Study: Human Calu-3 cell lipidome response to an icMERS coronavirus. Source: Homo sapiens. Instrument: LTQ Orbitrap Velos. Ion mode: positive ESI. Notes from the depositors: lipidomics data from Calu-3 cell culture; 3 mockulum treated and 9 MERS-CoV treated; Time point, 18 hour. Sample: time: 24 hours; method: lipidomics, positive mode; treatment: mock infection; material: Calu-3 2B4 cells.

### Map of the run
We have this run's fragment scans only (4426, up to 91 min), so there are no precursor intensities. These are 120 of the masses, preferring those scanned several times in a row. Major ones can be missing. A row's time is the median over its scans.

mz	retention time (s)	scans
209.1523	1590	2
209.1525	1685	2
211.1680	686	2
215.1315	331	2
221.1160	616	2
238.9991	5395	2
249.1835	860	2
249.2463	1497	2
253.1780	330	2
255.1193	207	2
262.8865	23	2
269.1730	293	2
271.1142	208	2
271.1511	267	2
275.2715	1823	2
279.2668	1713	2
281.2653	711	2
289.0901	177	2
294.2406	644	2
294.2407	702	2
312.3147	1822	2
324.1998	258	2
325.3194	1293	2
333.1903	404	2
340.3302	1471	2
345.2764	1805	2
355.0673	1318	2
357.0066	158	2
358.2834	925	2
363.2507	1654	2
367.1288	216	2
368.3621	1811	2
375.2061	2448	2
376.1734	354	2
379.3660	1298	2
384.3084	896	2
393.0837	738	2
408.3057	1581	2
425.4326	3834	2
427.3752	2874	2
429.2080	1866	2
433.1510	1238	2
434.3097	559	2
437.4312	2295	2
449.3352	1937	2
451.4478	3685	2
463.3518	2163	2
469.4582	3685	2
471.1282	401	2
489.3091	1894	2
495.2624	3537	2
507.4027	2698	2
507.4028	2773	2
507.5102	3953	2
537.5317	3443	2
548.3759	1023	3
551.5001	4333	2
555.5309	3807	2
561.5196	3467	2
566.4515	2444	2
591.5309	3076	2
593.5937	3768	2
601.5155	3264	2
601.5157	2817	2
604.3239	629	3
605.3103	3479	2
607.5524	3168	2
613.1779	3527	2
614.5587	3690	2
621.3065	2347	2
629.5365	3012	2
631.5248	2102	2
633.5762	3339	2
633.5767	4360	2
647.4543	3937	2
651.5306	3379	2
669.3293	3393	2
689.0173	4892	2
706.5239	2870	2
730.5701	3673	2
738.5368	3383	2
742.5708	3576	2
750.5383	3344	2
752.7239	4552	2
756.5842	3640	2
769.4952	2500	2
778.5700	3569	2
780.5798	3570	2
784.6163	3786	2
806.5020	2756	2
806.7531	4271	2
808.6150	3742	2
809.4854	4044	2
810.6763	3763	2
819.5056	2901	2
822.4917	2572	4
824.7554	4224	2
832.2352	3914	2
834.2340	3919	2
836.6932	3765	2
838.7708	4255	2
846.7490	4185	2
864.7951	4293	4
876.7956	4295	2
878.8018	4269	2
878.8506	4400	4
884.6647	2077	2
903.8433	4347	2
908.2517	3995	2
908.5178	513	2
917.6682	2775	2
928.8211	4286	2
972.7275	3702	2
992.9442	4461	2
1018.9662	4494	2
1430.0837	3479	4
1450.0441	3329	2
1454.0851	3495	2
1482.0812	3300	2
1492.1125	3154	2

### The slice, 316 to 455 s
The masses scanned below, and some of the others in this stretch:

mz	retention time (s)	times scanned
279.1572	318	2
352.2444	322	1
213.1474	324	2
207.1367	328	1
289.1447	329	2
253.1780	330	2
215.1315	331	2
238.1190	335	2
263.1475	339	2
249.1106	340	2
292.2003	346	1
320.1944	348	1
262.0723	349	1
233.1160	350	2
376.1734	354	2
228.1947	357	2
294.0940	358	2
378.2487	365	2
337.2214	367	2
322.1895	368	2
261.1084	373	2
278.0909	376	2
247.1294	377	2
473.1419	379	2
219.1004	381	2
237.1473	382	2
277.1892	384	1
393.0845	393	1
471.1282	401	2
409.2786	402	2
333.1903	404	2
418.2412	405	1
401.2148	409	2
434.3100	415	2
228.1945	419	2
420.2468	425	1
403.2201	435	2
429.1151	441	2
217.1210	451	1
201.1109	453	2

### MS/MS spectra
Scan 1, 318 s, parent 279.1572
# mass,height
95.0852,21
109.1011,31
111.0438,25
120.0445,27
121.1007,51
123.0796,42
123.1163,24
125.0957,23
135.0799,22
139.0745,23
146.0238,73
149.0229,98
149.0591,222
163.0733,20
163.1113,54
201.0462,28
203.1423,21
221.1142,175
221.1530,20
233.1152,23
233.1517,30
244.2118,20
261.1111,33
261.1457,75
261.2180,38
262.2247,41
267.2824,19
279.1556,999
Losses from the precursor: CH2O2 to 233.1517. Fragments with one fitting formula: 163.1113 C11H15O+, 135.0799 C9H11O+, 125.0957 C8H13O+, 123.1163 C9H15+, 121.1007 C9H13+, 111.0438 C6H7O2+, 109.1011 C8H13+, 95.0852 C7H11+. No confident formula. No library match.

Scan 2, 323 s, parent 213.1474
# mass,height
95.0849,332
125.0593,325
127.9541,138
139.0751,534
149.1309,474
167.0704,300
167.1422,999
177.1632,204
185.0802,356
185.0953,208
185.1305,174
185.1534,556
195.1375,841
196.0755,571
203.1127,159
Losses from the precursor: H2O to 195.1375, CO to 185.1534, CH2O2 to 167.1422. Fragments with one fitting formula: 125.0593 C7H9O2+, 95.0849 C7H11+. No confident formula. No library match.

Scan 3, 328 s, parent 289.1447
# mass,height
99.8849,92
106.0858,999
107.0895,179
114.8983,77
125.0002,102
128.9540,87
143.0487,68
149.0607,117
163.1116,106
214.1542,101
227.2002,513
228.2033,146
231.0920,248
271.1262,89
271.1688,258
Fragments with one fitting formula: 163.1116 C11H15O+. No confident formula. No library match.

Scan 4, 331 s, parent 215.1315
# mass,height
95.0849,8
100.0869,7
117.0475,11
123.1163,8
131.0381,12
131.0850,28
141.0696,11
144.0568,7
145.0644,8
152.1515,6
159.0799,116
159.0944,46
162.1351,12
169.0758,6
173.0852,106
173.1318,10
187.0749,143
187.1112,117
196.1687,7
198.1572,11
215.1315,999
Losses from the precursor: C3H6 to 173.0852. Fragments with one fitting formula: 173.1318 C13H17+, 141.0696 C11H9+, 123.1163 C9H15+, 95.0849 C7H11+. No confident formula. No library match.

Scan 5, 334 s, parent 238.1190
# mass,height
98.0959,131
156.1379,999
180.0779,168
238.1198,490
Fragments with one fitting formula: 156.1379 C9H18NO+, 98.0959 C6H12N+. Tentative formulas, best first: C9H21NO4P+ 0.25. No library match.

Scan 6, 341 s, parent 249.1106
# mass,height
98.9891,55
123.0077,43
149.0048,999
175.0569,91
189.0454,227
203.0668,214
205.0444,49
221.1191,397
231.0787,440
Composition C14H17O4+; not identified further. A better scan would help confirm this. Much of the strong signal is not assigned to this ion.

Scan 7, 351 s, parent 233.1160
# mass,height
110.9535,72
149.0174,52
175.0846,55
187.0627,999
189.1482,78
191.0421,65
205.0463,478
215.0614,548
Composition C14H17O3+; not identified further. A better scan would help confirm this. Much of the strong signal is not assigned to this ion.

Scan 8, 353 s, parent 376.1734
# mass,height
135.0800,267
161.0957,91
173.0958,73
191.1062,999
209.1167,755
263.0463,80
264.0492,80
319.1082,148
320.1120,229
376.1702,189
Tentative composition C20H26NO6+.
Peaks: 376.1702 C20H26NO6+ (precursor); 320.1120 C16H18NO6+ (loss of C4H8); 264.0492 C12H10NO6+; 209.1167 C12H17O3+; 191.1062 C12H15O2+; 173.0958 C12H13O+; 161.0957 C11H13O+; 135.0800 C9H11O+

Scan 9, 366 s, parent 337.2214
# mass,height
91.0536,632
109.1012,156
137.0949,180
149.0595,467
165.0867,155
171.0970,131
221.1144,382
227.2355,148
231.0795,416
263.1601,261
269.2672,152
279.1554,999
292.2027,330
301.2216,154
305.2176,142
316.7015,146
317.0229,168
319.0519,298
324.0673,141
Fragments with one fitting formula: 109.1012 C8H13+, 91.0536 C7H7+. Commonly read as 91.0536 (benzyl or tropylium), though other structures fit. No confident formula. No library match.

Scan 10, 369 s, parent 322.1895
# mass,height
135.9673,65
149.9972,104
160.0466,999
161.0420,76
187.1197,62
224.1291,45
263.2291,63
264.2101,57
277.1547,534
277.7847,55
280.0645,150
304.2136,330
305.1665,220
Composition C20H24N3O+; not identified further. A better scan would help confirm this. Much of the strong signal is not assigned to this ion.

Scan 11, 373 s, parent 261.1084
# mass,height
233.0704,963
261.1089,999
Tentative composition C13H18NaO4+. A better scan would help confirm this.

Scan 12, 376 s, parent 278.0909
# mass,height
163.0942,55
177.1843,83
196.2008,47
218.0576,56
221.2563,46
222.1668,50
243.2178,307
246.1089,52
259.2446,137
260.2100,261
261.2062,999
Composition C16H12N3O2+; not identified further. A better scan would help confirm this. Much of the strong signal is not assigned to this ion.

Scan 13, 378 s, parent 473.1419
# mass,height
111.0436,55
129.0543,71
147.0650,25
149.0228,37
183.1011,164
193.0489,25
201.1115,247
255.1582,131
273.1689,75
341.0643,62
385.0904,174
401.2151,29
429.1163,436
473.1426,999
Tentative formulas, best first: C24H25O10+ 0.88. If C24H25O10+: peaks explained: 429.1163 C22H21O9+, 385.0904 C20H17O8+, 341.0643 C18H13O7+, 201.1115 C10H17O4+, 193.0489 C10H9O4+, 183.1011 C10H15O3+, 149.0228 C8H5O3+, 147.0650 C6H11O4+, 129.0543 C6H9O3+, 111.0436 C6H7O2+. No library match.

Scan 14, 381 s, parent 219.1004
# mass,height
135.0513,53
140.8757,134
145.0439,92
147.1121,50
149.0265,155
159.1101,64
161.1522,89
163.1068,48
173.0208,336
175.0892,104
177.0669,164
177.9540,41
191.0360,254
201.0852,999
Composition C13H15O3+; not identified further. A better scan would help confirm this. Much of the strong signal is not assigned to this ion.

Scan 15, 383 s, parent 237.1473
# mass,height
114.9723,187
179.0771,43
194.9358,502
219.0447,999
Tentative composition C14H21O3+. A better scan would help confirm this. Much of the strong signal is not assigned to this ion.

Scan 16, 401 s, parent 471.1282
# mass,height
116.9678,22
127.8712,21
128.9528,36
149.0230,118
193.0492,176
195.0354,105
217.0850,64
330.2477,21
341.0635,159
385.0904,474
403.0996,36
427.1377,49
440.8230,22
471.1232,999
Tentative formulas, best first: C16H29N2O10P2+ 0.12. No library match.

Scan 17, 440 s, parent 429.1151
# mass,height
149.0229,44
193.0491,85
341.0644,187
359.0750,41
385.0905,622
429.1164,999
Composition C22H21O9+; not identified further. Class: Carboxylic acids and derivatives. A better scan would help confirm this.
Peaks: 429.1164 C22H21O9+ (precursor); 385.0905 C20H17O8+ (loss of C2H4O); 359.0750 C18H15O8+ (loss of C4H6O); 341.0644 C18H13O7+ (loss of C4H8O2); 193.0491 C10H9O4+; 149.0229 C8H5O3+

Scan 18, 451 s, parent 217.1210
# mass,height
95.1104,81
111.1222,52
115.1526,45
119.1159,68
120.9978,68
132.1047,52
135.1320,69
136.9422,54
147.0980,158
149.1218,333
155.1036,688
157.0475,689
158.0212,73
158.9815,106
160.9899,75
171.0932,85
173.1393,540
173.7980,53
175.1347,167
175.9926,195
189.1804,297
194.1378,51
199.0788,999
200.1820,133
Tentative composition C14H17O2+. A better scan would help confirm this. Much of the strong signal is not assigned to this ion.

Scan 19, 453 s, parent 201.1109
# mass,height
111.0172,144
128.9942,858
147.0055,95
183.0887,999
Tentative composition C10H17O4+. Much of the strong signal is not assigned to this ion.

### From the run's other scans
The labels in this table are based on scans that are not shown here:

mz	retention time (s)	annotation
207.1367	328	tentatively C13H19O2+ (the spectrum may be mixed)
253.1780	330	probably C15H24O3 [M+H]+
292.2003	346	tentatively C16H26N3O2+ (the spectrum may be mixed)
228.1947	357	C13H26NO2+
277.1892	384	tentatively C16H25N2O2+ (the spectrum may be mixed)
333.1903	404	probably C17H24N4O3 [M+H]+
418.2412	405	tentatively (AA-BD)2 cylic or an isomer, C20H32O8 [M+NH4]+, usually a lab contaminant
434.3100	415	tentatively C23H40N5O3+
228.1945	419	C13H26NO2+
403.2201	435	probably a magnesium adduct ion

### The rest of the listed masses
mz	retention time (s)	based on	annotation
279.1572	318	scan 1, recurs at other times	unassigned (perhaps background, or a peak's tail)
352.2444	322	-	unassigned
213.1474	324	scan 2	unassigned
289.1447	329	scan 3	unassigned
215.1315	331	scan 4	unassigned
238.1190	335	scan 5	unassigned
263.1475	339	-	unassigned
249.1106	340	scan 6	probably C14H17O4+ (the spectrum may be mixed)
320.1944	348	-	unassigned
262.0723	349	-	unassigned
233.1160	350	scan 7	probably C14H17O3+ (the spectrum may be mixed)
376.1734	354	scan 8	tentatively C20H26NO6+
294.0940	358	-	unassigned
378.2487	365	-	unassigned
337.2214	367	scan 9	unassigned
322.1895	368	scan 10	probably C20H24N3O+ (the spectrum may be mixed)
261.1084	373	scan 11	tentatively C13H18NaO4+
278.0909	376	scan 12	probably C16H12N3O2+ (the spectrum may be mixed)
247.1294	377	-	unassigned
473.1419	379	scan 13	unassigned
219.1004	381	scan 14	probably C13H15O3+ (the spectrum may be mixed)
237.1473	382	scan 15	tentatively C14H21O3+ (the spectrum may be mixed)
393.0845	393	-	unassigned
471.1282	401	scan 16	unassigned
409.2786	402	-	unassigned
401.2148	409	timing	probably [M+H]+ of the molecule that gives 418.2412 (tentatively (AA-BD)2 cylic or an isomer), usually a lab contaminant
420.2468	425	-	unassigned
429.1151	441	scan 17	probably C22H21O9+
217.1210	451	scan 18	tentatively C14H17O2+ (the spectrum may be mixed)
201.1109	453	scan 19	tentatively C10H17O4+ (the spectrum may be mixed)

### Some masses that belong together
- At 405 s, 2 masses probably come from one molecule, tentatively (AA-BD)2 cylic or an isomer (C20H32O8), usually a lab contaminant: 418.2412 [M+NH4]+ and 401.2148 [M+H]+.